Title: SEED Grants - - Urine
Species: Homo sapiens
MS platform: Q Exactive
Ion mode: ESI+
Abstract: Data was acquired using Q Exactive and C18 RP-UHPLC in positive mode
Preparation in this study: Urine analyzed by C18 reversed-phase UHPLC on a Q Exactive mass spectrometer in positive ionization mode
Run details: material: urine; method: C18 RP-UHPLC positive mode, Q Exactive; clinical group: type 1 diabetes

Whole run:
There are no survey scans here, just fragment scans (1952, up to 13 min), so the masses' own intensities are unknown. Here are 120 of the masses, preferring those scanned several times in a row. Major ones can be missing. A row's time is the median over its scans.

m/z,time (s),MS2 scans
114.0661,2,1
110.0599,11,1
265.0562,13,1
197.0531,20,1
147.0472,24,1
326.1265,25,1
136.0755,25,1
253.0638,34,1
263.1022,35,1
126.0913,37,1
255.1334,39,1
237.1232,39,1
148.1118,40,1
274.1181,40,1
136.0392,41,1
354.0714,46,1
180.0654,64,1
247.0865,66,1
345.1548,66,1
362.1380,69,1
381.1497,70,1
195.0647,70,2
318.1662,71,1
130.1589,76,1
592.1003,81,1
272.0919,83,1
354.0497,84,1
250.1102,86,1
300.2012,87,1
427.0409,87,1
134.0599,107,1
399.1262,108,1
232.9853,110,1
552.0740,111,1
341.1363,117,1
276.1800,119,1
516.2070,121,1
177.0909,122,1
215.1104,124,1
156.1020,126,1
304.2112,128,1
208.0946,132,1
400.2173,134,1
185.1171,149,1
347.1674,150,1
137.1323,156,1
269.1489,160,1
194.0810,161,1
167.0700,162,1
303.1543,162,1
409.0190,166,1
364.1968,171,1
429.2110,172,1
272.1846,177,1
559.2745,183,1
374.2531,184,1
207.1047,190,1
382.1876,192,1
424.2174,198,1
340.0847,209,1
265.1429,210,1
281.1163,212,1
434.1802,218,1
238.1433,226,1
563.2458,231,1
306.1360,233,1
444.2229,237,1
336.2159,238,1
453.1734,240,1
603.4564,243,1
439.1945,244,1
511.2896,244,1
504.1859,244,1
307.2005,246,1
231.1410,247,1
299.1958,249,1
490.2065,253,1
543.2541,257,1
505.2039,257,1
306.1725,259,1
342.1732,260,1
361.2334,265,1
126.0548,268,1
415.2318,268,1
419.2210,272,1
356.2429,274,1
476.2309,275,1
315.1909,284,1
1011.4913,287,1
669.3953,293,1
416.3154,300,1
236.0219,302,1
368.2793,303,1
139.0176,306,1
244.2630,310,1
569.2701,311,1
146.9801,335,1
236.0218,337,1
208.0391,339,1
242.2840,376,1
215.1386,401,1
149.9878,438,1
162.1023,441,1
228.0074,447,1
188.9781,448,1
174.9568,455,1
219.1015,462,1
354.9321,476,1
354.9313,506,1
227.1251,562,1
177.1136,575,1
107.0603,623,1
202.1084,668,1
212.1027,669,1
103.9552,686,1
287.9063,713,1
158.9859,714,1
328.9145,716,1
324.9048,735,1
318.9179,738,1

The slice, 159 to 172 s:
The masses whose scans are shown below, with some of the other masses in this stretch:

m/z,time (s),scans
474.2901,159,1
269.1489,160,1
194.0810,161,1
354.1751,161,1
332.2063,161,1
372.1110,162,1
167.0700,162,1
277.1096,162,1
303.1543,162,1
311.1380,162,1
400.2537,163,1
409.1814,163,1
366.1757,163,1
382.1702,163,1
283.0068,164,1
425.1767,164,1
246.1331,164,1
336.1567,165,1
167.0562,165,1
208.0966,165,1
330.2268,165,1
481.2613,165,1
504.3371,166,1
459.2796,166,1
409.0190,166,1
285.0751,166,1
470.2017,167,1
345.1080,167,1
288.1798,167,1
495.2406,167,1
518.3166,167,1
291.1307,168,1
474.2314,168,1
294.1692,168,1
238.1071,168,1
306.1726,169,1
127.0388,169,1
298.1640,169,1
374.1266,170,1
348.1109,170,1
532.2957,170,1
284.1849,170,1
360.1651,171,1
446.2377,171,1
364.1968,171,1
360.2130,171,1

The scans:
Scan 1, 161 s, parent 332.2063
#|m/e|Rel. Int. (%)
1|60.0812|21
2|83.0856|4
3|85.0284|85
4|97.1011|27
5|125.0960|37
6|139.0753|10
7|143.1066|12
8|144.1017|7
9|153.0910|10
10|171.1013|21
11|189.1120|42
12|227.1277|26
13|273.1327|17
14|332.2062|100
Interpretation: Lipid: CAR 9:1;O2 (C16H29NO6, [M+H]+).
Fragment ions:
- 332.2062 = precursor
- 273.1327 = C13H21O6+ loss of C3H9N
- 227.1277 = C12H19O4+ loss of C4H11NO2
- 189.1120 = C9H17O4+ loss of C7H13NO2
- 171.1013 = C9H15O3+ loss of C7H15NO3
- 153.0910 = C9H13O2+ loss of C7H17NO4
- 144.1017 = C7H14NO2+ loss of C9H16O4
- 143.1066 = C8H15O2+ loss of C8H15NO4
- 139.0753 = C8H11O2+ loss of C8H19NO4
- 125.0960 = C8H13O+
- 97.1011 = C7H13+
- 85.0284 = C4H5O2+
- 83.0856 = C6H11+
- 60.0812 = C3H10N+

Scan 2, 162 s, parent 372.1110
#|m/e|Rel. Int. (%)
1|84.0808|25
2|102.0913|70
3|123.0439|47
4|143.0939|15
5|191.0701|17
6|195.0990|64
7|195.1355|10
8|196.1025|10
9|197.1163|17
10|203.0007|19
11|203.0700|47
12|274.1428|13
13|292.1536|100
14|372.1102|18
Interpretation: C16H22NO7S+; most likely C16H21NO7S as [M+H]+. No structure assigned. Estimated probability 0.75.
Fragment ions:
- 372.1102 = precursor
- 292.1536 = C16H22NO4+ loss of SO3
- 274.1428 = C16H20NO3+ loss of H2O4S
- 203.0700 = C12H11O3+ loss of C4H11NO4S
- 203.0007 = C7H7O5S+ loss of C9H15NO2
- 197.1163 = C11H17O3+ loss of C5H5NO4S
- 191.0701 = C11H11O3+ loss of C5H11NO4S
- 123.0439 = C7H7O2+
- 102.0913 = C5H12NO+
- 84.0808 = C5H10N+
Chance of each structure for C16H21NO7S [M+H]+:
- O=C(CCC=Cc1ccc(O)c(OS(=O)(=O)O)c1)N1CCC(O)CC1 40%
- not listed 60%

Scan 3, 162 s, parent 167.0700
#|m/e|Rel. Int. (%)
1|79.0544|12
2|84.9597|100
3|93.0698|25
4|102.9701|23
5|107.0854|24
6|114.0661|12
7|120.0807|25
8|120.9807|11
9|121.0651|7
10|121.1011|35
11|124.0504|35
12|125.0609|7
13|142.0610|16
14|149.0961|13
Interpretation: Precursor loses C2H2O3 to 93.0698. Fragments with one fitting formula: 124.0504 C5H6N3O+, 121.0651 C8H9O+, 114.0661 C4H8N3O+, 107.0854 C8H11+, 93.0698 C7H9+, 79.0544 C6H7+.

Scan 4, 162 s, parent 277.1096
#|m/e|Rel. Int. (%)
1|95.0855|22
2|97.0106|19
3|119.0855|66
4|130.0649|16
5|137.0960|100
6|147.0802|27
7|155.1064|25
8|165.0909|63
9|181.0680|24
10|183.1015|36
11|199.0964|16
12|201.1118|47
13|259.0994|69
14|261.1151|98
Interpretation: Precursor loses H2O to 259.0994. Formula candidates: C12H21O5S+ 0.88. The first would be C12H20O5S as [M+H]+. Under C12H21O5S+: assigned product ions: 259.0994 C12H19O4S+, 201.1118 C10H17O4+, 199.0964 C10H15O4+, 183.1015 C10H15O3+, 181.0680 C10H13OS+, 165.0909 C10H13O2+, 155.1064 C9H15O2+, 147.0802 C10H11O+, 137.0960 C9H13O+, 119.0855 C9H11+, 97.0106 C5H5S+, 95.0855 C7H11+.

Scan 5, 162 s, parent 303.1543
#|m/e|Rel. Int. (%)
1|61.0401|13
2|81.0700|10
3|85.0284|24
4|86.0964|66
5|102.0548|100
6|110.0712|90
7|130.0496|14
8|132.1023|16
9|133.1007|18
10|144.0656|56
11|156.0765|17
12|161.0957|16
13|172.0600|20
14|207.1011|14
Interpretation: C13H23N2O6+; most likely C13H22N2O6 as [M+H]+. No structure assigned. Estimated probability 0.92.
Fragment ions:
- 207.1011 = C12H15O3+
- 172.0600 = C7H10NO4+ loss of C6H13NO2
- 161.0957 = C11H13O+
- 144.0656 = C6H10NO3+ loss of C7H13NO3
- 133.1007 = C10H13+ loss of C3H10N2O6
- 132.1023 = C6H14NO2+ loss of C7H9NO4
- 130.0496 = C5H8NO3+ loss of C8H15NO3
- 102.0548 = C4H8NO2+
- 86.0964 = C5H12N+
- 85.0284 = C4H5O2+
- 81.0700 = C6H9+

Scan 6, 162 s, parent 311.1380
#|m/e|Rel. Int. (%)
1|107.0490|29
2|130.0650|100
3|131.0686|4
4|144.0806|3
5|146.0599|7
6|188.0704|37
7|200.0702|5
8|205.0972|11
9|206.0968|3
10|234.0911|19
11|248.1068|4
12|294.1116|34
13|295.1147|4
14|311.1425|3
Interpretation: [M+H]+ of C18H18N2O3; a weak lead is O=C(O)C(Cc1c[nH]c2ccccc12)NCc1ccc(O)cc1 or something close to it. Estimated probability 0.52.
Fragment ions:
- 311.1425 = precursor
- 294.1116 = C18H16NO3+ loss of NH3
- 234.0911 = C16H12NO+ loss of C2H7NO2
- 205.0972 = C11H13N2O2+ loss of C7H6O
- 200.0702 = C12H10NO2+ loss of C6H9NO
- 188.0704 = C11H10NO2+ loss of C7H9NO
- 146.0599 = C9H8NO+ loss of C9H11NO2
- 130.0650 = C9H8N+ loss of C9H11NO3
- 107.0490 = C7H7O+
Chance of each structure for C18H18N2O3 [M+H]+:
- O=C(O)C(Cc1c[nH]c2ccccc12)NCc1ccc(O)cc1 31%
- not listed 69%

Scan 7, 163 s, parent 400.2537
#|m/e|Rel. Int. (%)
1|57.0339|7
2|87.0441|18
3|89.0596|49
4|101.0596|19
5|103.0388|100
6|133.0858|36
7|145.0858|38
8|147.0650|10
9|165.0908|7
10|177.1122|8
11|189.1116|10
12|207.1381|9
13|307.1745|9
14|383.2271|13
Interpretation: Precursor loses NH3 to 383.2271. Formula candidates: C17H38NO9+ 0.86. The first would be C17H34O9 as [M+NH4]+. Under C17H38NO9+: fragment formulas: 383.2271 C17H35O9+, 307.1745 C14H27O7+, 207.1381 C13H19O2+, 189.1116 C9H17O4+, 177.1122 C8H17O4+, 165.0908 C10H13O2+, 147.0650 C6H11O4+, 145.0858 C7H13O3+, 133.0858 C6H13O3+, 103.0388 C4H7O3+, 101.0596 C5H9O2+, 89.0596 C4H9O2+, 87.0441 C4H7O2+, 57.0339 C3H5O+.

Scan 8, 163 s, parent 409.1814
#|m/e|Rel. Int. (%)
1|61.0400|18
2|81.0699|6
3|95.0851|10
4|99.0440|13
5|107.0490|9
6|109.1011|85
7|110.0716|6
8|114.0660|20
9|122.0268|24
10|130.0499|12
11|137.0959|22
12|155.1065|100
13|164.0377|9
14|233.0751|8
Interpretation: Fragments with one fitting formula: 155.1065 C9H15O2+, 137.0959 C9H13O+, 130.0499 C5H8NO3+, 114.0660 C4H8N3O+, 109.1011 C8H13+, 107.0490 C7H7O+, 99.0440 C5H7O2+, 95.0851 C7H11+, 81.0699 C6H9+.

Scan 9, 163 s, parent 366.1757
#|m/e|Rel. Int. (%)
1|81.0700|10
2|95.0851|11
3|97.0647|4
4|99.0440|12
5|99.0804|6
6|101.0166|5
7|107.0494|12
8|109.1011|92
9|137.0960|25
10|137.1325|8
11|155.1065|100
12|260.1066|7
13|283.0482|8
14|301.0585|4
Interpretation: C15H28NO9+; most likely C15H24O9 as [M+NH4]+. No structure assigned. Estimated probability 0.87.
Fragment ions:
- 155.1065 = C9H15O2+
- 137.1325 = C10H17+
- 137.0960 = C9H13O+
- 109.1011 = C8H13+
- 107.0494 = C7H7O+
- 99.0804 = C6H11O+
- 99.0440 = C5H7O2+
- 95.0851 = C7H11+
- 81.0700 = C6H9+

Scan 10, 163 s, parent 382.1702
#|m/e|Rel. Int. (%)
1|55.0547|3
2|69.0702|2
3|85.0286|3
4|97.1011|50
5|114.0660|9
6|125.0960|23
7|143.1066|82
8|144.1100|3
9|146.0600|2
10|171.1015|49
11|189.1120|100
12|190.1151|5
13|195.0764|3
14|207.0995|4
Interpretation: C15H28NO10+; most likely C15H24O10 as [M+NH4]+. No structure assigned. Estimated probability 0.97.
Fragment ions:
- 189.1120 = C9H17O4+ loss of C6H11NO6
- 171.1015 = C9H15O3+
- 143.1066 = C8H15O2+
- 125.0960 = C8H13O+
- 97.1011 = C7H13+

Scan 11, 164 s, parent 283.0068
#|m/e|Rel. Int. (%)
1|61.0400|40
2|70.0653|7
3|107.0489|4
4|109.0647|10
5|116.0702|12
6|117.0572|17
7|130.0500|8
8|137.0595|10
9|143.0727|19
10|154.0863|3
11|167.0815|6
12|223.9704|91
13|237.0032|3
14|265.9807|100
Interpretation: [M+H]+ of C11H11BrN2O2; a weak lead is 5-Bromo-tryptophan, NC(Cc1c[nH]c2ccc(Br)cc12)C(=O)O or something close to it. Estimated probability 0.50. Class: Indoles and derivatives.
Fragment ions:
- 265.9807 = C11H9BrNO2+ loss of NH3
- 223.9704 = C9H7BrNO+ loss of C2H5NO
- 167.0815 = C8H11N2O2+ loss of C3HBr
- 143.0727 = C10H9N+•
- 137.0595 = C8H9O2+ loss of C3H3BrN2
- 117.0572 = C8H7N+•
- 116.0702 = C5H10NO2+ loss of C6H2BrN
- 109.0647 = C7H9O+ loss of C4H3BrN2O
- 70.0653 = C4H8N+
Chance of each structure for C11H11BrN2O2 [M+H]+:
- 5-Bromo-tryptophan, NC(Cc1c[nH]c2ccc(Br)cc12)C(=O)O 21%
- 2-amino-3-(6-bromo-1H-indol-3-yl)propanoic acid, NC(Cc1c[nH]c2cc(Br)ccc12)C(=O)O 18%
- not listed 61%

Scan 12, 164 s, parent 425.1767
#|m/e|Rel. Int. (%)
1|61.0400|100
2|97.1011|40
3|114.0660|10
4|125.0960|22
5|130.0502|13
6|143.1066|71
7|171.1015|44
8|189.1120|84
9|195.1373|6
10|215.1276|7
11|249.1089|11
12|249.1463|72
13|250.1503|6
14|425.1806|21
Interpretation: C19H30NaO9+; most likely C19H30O9 as [M+Na]+. No structure assigned. Another ion of the same compound would help confirm this. Estimated probability 0.72.
Fragment ions:
- 425.1806 = precursor
- 249.1463 = C13H22NaO3+ loss of C6H8O6
- 249.1089 = C12H18NaO4+ loss of C7H12O5
- 215.1276 = C11H19O4+
- 195.1373 = C12H19O2+
- 189.1120 = C9H17O4+
- 171.1015 = C9H15O3+
- 143.1066 = C8H15O2+
- 125.0960 = C8H13O+
- 97.1011 = C7H13+

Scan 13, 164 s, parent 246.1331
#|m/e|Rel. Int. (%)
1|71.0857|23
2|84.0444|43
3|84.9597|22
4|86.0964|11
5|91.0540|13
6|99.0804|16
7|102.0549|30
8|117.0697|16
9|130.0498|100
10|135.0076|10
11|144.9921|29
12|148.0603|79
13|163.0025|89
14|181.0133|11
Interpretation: Tentatively Glu-C6:0, CCCCCC(=O)NC(CCC(=O)O)C(=O)O (C11H19NO5, [M+H]+). Estimated probability 0.57. Class: Carboxylic acids and derivatives.
Fragment ions:
- 148.0603 = C5H10NO4+ loss of C6H10O
- 130.0498 = C5H8NO3+ loss of C6H12O2
- 117.0697 = C9H9+
- 102.0549 = C4H8NO2+ loss of C7H12O3
- 99.0804 = C6H11O+ loss of C5H9NO4
- 91.0540 = C7H7+
- 86.0964 = C5H12N+ loss of C6H8O5
- 84.0444 = C4H6NO+ loss of C7H14O4
- 71.0857 = C5H11+ loss of C6H9NO5
Chance of each structure for C11H19NO5 [M+H]+:
- Glu-C6:0, CCCCCC(=O)NC(CCC(=O)O)C(=O)O 57%
- not listed 43%

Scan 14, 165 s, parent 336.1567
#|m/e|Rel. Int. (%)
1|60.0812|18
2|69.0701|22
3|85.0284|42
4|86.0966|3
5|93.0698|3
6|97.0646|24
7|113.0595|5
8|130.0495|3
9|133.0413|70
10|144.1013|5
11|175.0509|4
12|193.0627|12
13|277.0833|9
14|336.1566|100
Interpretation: Precursor loses C3H9N to 277.0833. Formula candidates: C14H27NO6P+ 0.60. The first would be C14H26NO6P as [M+H]+. Under C14H27NO6P+: fragments: 277.0833 C11H18O6P+, 193.0627 C7H14O4P+, 175.0509 C7H12O3P+, 144.1013 C7H14NO2+, 130.0495 C5H8NO3+, 113.0595 C6H9O2+, 97.0646 C6H9O+, 93.0698 C7H9+, 86.0966 C5H12N+, 85.0284 C4H5O2+, 69.0701 C5H9+, 60.0812 C3H10N+.

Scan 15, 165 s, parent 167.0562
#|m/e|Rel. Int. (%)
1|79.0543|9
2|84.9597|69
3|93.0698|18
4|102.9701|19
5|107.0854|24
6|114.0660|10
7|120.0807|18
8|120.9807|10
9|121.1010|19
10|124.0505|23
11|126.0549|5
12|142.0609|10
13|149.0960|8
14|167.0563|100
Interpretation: C6H7N4O2+; most likely C6H6N4O2 as [M+H]+. No structure assigned. Some main peaks are unassigned, so the spectrum may be mixed.

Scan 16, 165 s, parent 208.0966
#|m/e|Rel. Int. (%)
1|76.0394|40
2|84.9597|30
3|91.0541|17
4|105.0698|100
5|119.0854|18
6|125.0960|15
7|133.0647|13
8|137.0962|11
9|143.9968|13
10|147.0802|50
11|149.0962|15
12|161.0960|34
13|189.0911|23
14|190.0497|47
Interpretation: C11H14NO3+; most likely C11H13NO3 as [M+H]+. No structure assigned. Estimated probability 0.92.
Fragment ions:
- 149.0962 = C10H13O+ loss of CHNO2
- 147.0802 = C10H11O+ loss of CH3NO2
- 137.0962 = C9H13O+ loss of C2HNO2
- 133.0647 = C9H9O+ loss of C2H5NO2
- 125.0960 = C8H13O+ loss of C3HNO2
- 119.0854 = C9H11+ loss of C2H3NO3
- 105.0698 = C8H9+ loss of C3H5NO3
- 91.0541 = C7H7+ loss of C4H7NO3
- 76.0394 = C2H6NO2+ loss of C9H8O

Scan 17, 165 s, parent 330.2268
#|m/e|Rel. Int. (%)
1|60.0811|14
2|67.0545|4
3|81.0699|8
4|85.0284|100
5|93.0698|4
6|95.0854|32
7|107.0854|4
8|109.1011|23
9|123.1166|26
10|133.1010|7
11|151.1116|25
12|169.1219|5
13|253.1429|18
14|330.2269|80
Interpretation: Level 3: CAR 10:1;O | C17H31NO5 | [M+H]+.
Fragment ions:
- 330.2269 = precursor
- 253.1429 = C14H21O4+
- 169.1219 = C10H17O2+ loss of C7H15NO3
- 151.1116 = C10H15O+ loss of C7H17NO4
- 133.1010 = C10H13+
- 123.1166 = C9H15+
- 109.1011 = C8H13+
- 107.0854 = C8H11+
- 95.0854 = C7H11+
- 93.0698 = C7H9+
- 85.0284 = C4H5O2+
- 81.0699 = C6H9+
- 67.0545 = C5H7+
- 60.0811 = C3H10N+

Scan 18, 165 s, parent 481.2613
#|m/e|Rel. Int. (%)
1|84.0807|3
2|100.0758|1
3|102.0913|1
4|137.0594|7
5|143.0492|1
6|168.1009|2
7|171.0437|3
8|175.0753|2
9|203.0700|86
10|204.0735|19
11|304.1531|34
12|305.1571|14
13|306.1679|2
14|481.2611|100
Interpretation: Tentative composition C25H38NO8+. What was isolated is the M+1 isotope of that ion. Estimated probability 0.61.

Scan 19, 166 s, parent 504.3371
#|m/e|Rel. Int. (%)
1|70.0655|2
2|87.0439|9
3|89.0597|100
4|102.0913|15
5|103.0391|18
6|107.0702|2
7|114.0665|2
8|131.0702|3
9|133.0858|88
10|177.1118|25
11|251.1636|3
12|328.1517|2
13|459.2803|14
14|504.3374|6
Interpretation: Tentatively CCOCCOCCOCCOCCOCCOCCOCCOCCOCCOCCO (C22H46O11, [M+NH4]+). Estimated probability 0.62. Class: Organooxygen compounds.
Fragment ions:
- 504.3374 = precursor
- 459.2803 = C20H43O11+ loss of C2H7N
- 177.1118 = C8H17O4+
- 133.0858 = C6H13O3+
- 103.0391 = C4H7O3+
- 89.0597 = C4H9O2+
- 87.0439 = C4H7O2+
Chance of each structure for C22H46O11 [M+NH4]+:
- CCOCCOCCOCCOCCOCCOCCOCCOCCOCCOCCO 62%
- OCCOCCOCCOCCOCCCCOCCOCCOCCOCCOCCO 3%
- not listed 35%

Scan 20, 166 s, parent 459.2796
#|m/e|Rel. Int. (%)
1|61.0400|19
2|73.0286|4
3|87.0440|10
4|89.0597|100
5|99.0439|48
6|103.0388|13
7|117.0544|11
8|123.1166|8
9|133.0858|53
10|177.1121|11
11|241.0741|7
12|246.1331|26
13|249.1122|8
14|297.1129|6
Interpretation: [M+H]+ of C20H42O11, probably decaethylene glycol, OCCOCCOCCOCCOCCOCCOCCOCCOCCOCCO. Estimated probability 0.73. Class: Organooxygen compounds.
Fragment ions:
- 249.1122 = C14H17O4+
- 177.1121 = C8H17O4+
- 133.0858 = C6H13O3+
- 123.1166 = C9H15+
- 117.0544 = C5H9O3+
- 103.0388 = C4H7O3+
- 99.0439 = C5H7O2+
- 89.0597 = C4H9O2+
- 87.0440 = C4H7O2+
Chance of each structure for C20H42O11 [M+H]+:
- decaethylene glycol, OCCOCCOCCOCCOCCOCCOCCOCCOCCOCCO 73%
- not listed 27%

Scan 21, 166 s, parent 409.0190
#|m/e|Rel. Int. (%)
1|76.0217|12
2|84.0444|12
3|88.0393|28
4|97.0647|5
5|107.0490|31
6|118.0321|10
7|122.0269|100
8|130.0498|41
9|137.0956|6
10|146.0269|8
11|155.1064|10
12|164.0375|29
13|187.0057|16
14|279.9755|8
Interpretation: Fragments with one fitting formula: 155.1064 C9H15O2+, 130.0498 C5H8NO3+, 107.0490 C7H7O+, 97.0647 C6H9O+, 88.0393 C3H6NO2+, 84.0444 C4H6NO+.

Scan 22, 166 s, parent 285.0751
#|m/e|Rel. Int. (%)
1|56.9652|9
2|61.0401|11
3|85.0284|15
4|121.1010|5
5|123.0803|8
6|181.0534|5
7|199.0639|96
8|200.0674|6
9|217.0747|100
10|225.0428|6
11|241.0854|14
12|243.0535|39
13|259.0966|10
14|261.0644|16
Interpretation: Likely metal adduct ion. Estimated probability 0.55.

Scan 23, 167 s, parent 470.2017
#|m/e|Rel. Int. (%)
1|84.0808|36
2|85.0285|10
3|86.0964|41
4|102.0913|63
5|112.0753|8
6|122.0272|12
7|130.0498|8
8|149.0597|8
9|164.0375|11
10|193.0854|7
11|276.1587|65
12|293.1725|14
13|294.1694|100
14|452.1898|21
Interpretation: Tentative composition C22H32NO10+. Estimated probability 0.66.
Fragment ions:
- 452.1898 = C22H30NO9+ loss of H2O
- 294.1694 = C16H24NO4+ loss of C6H8O6
- 276.1587 = C16H22NO3+ loss of C6H10O7
- 193.0854 = C11H13O3+
- 149.0597 = C9H9O2+
- 130.0498 = C5H8NO3+
- 112.0753 = C6H10NO+
- 102.0913 = C5H12NO+
- 86.0964 = C5H12N+
- 85.0285 = C4H5O2+
- 84.0808 = C5H10N+

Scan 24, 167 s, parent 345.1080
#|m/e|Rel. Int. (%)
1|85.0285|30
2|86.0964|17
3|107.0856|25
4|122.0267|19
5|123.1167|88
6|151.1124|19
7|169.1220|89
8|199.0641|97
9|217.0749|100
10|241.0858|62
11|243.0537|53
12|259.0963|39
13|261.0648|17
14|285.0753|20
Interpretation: Fragments with one fitting formula: 123.1167 C9H15+, 107.0856 C8H11+, 86.0964 C5H12N+, 85.0285 C4H5O2+.

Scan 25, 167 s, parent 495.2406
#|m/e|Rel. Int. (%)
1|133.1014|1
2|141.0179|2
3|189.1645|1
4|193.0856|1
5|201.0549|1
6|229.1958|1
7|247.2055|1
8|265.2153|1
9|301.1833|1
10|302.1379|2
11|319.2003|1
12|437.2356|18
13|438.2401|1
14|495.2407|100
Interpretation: Tentative composition C20H40NaO12+. This scan alone may not settle the call. Estimated probability 0.77.
Fragment ions:
- 495.2407 = precursor
- 437.2356 = C18H38NaO10+ loss of C2H2O2
- 189.1645 = C14H21+
- 141.0179 = C6H5O4+

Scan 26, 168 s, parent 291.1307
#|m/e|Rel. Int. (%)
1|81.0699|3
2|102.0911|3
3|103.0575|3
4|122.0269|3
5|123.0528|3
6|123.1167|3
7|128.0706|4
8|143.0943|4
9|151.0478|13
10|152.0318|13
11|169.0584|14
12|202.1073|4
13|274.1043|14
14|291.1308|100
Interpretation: C13H20N2NaO4+; most likely C13H20N2O4 as [M+Na]+. No structure assigned. Estimated probability 0.88. Class: Carboxylic acids and derivatives.
Fragment ions:
- 291.1308 = precursor
- 274.1043 = C13H17NNaO4+ loss of NH3
- 202.1073 = C9H16NO4+ loss of C4H4NNa
- 169.0584 = C5H10N2NaO3+ loss of C8H10O
- 152.0318 = C5H7NNaO3+ loss of C8H13NO
- 151.0478 = C5H8N2NaO2+ loss of C8H12O2
- 128.0706 = C6H10NO2+ loss of C7H10NNaO2
- 123.1167 = C9H15+ loss of C4H5N2NaO4
- 123.0528 = C4H8N2NaO+ loss of C9H12O3
- 102.0911 = C5H12NO+ loss of C8H8NNaO3
- 81.0699 = C6H9+

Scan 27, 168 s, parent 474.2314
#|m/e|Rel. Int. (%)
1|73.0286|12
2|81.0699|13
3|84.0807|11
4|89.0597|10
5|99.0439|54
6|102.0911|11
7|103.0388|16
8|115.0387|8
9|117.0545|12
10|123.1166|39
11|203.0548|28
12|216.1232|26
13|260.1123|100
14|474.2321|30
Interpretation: Fragments with one fitting formula: 123.1166 C9H15+, 117.0545 C5H9O3+, 115.0387 C5H7O3+, 103.0388 C4H7O3+, 102.0911 C5H12NO+, 99.0439 C5H7O2+, 89.0597 C4H9O2+, 84.0807 C5H10N+, 81.0699 C6H9+, 73.0286 C3H5O2+. Formula candidates: C22H36NO10+ 0.49.

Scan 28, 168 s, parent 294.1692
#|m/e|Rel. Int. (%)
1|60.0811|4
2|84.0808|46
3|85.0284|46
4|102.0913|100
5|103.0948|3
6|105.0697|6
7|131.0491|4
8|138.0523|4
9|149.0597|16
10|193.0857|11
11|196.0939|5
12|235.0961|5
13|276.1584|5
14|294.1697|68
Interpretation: Composition C16H24NO4+; not identified further. Estimated probability 0.94. Class: Fatty Acyls. This scan alone may not settle the call.
Fragment ions:
- 294.1697 = precursor
- 276.1584 = C16H22NO3+ loss of H2O
- 235.0961 = C13H15O4+ loss of C3H9N
- 193.0857 = C11H13O3+ loss of C5H11NO
- 149.0597 = C9H9O2+ loss of C7H15NO2
- 105.0697 = C8H9+ loss of C8H15NO4
- 102.0913 = C5H12NO+ loss of C11H12O3
- 85.0284 = C4H5O2+
- 84.0808 = C5H10N+
- 60.0811 = C3H10N+

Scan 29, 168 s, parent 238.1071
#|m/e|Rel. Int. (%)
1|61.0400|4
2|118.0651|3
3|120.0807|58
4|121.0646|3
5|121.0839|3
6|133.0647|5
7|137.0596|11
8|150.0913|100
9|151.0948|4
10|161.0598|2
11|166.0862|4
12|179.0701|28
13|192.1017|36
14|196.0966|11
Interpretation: Level 3: C12H15NO4 | [M+H]+ | N-Acetyl-O-methyltyrosine or isomer | COc1ccc(CC(NC(C)=O)C(=O)O)cc1. Compound class: Carboxylic acids and derivatives.
Fragment ions:
- 196.0966 = C10H14NO3+ loss of C2H2O
- 192.1017 = C11H14NO2+ loss of CH2O2
- 179.0701 = C10H11O3+ loss of C2H5NO
- 161.0598 = C10H9O2+ loss of C2H7NO2
- 150.0913 = C9H12NO+ loss of C3H4O3
- 137.0596 = C8H9O2+ loss of C4H7NO2
- 133.0647 = C9H9O+ loss of C3H7NO3
- 121.0646 = C8H9O+ loss of C4H7NO3

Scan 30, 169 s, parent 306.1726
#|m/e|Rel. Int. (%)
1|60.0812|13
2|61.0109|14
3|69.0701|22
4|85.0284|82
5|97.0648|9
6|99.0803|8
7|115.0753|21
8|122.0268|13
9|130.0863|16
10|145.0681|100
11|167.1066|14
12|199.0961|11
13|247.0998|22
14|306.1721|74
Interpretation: C14H28NO4S+; most likely C14H27NO4S as [M+H]+. No structure assigned. Estimated probability 0.79.
Fragment ions:
- 306.1721 = precursor
- 247.0998 = C11H19O4S+ loss of C3H9N
- 199.0961 = C10H15O4+
- 167.1066 = C10H15O2+
- 145.0681 = C7H13OS+ loss of C7H15NO3
- 130.0863 = C6H12NO2+ loss of C8H16O2S
- 122.0268 = C3H8NO2S+ loss of C11H20O2
- 115.0753 = C6H11O2+ loss of C8H17NO2S
- 99.0803 = C6H11O+
- 97.0648 = C6H9O+
- 85.0284 = C4H5O2+
- 69.0701 = C5H9+
- 61.0109 = C2H5S+
- 60.0812 = C3H10N+
Chance of each structure for C14H27NO4S [M+H]+:
- CSCCCCCC(=O)OC(CC(=O)[O-])C[N+](C)(C)C (in silico) 21%
- not listed 79%

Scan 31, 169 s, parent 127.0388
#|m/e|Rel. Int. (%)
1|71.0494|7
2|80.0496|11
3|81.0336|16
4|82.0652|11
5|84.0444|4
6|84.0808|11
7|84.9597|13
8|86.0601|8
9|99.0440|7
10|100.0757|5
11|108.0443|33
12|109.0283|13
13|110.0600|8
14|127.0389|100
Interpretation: Precursor loses H2O to 109.0283, CO to 99.0440, CH2O2 to 81.0336. Fragments with one fitting formula: 109.0283 C6H5O2+, 99.0440 C5H7O2+, 81.0336 C5H5O+, 71.0494 C4H7O+.

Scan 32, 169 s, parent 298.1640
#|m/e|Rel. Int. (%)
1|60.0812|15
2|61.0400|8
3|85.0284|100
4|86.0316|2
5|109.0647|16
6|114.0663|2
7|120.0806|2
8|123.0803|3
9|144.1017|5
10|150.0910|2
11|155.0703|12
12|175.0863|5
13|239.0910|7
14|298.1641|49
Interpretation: Composition C15H24NO5+; not identified further. Another ion of the same compound would help confirm this. Estimated probability 0.92.
Fragment ions:
- 298.1641 = precursor
- 239.0910 = C12H15O5+ loss of C3H9N
- 155.0703 = C8H11O3+ loss of C7H13NO2
- 144.1017 = C7H14NO2+ loss of C8H10O3
- 109.0647 = C7H9O+ loss of C8H15NO4
- 85.0284 = C4H5O2+
- 60.0812 = C3H10N+

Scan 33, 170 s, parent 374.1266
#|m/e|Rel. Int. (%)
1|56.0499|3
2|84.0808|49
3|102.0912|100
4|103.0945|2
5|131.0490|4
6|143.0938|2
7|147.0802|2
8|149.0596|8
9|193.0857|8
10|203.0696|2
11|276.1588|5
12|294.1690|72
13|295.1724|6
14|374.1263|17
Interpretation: C16H24NO7S+; most likely C16H23NO7S as [M+H]+. No structure assigned. Estimated probability 0.94.
Fragment ions:
- 374.1263 = precursor
- 294.1690 = C16H24NO4+ loss of SO3
- 276.1588 = C16H22NO3+ loss of H2O4S
- 193.0857 = C11H13O3+ loss of C5H11NO4S
- 149.0596 = C9H9O2+
- 131.0490 = C9H7O+
- 102.0912 = C5H12NO+
- 84.0808 = C5H10N+
Chance of each structure for C16H23NO7S [M+H]+:
- O=C(CCCCc1ccc(O)c(OS(=O)(=O)O)c1)N1CCC(O)CC1 46%
- O=C(CCCCc1ccc(O)c(OS(=O)(=O)O)c1)N1CCCC(O)C1 (in silico) 3%
- not listed 51%

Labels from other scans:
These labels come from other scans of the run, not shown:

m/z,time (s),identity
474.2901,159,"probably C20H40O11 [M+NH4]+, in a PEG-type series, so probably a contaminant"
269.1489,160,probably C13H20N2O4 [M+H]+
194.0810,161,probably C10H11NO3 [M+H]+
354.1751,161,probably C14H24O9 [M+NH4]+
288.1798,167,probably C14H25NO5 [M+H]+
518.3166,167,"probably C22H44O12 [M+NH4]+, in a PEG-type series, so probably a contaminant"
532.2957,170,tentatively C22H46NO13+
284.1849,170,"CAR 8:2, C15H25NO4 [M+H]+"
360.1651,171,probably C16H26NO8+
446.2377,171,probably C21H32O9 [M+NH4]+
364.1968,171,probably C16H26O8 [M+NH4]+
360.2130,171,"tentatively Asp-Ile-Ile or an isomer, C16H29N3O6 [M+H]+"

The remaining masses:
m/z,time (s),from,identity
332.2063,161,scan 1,"CAR 9:1;O2, C16H29NO6 [M+H]+"
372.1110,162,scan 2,probably C16H21NO7S [M+H]+
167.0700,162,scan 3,unlabelled
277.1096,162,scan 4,unlabelled
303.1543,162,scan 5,probably C13H22N2O6 [M+H]+
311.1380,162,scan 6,"tentatively O=C(O)C(Cc1c[nH]c2ccccc12)NCc1ccc(O)cc1 or an isomer, C18H18N2O3 [M+H]+"
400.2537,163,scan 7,unlabelled
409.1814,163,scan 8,unlabelled
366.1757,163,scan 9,probably C15H24O9 [M+NH4]+
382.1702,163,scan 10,probably C15H24O10 [M+NH4]+
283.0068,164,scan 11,"tentatively 5-Bromo-tryptophan or an isomer, C11H11BrN2O2 [M+H]+"
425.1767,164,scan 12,probably C19H30O9 [M+Na]+
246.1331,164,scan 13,"tentatively Glu-C6:0, C11H19NO5 [M+H]+"
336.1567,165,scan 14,unlabelled
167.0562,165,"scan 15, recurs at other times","probably C6H6N4O2 [M+H]+ (the spectrum may be mixed) (perhaps background, or a peak's tail)"
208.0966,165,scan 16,probably C11H13NO3 [M+H]+
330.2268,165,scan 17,"CAR 10:1;O, C17H31NO5 [M+H]+"
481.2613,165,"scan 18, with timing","probably [M+Na]+ of the molecule that gives 459.2796 (likely decaethylene glycol), usually a lab contaminant"
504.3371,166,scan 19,"tentatively CCOCCOCCOCCOCCOCCOCCOCCOCCOCCOCCO, C22H46O11 [M+NH4]+, usually a lab contaminant"
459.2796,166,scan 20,"likely decaethylene glycol, C20H42O11 [M+H]+, usually a lab contaminant"
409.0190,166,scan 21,unlabelled
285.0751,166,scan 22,probably a metal adduct ion
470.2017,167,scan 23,tentatively C22H32NO10+
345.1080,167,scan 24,unlabelled
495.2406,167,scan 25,tentatively C20H40NaO12+
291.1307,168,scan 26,probably C13H20N2O4 [M+Na]+
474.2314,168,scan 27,unlabelled
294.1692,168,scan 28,probably C16H24NO4+
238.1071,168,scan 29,"tentatively N-Acetyl-O-methyltyrosine or an isomer, C12H15NO4 [M+H]+"
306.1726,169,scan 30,probably C14H27NO4S [M+H]+
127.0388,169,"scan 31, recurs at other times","unlabelled (perhaps background, or a peak's tail)"
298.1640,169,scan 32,probably C15H24NO5+
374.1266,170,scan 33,probably C16H23NO7S [M+H]+
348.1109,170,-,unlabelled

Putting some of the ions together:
- At 166 s, 2 masses probably come from one molecule, likely decaethylene glycol (C20H42O11), usually a lab contaminant: 459.2796 [M+H]+ and 481.2613 [M+Na]+.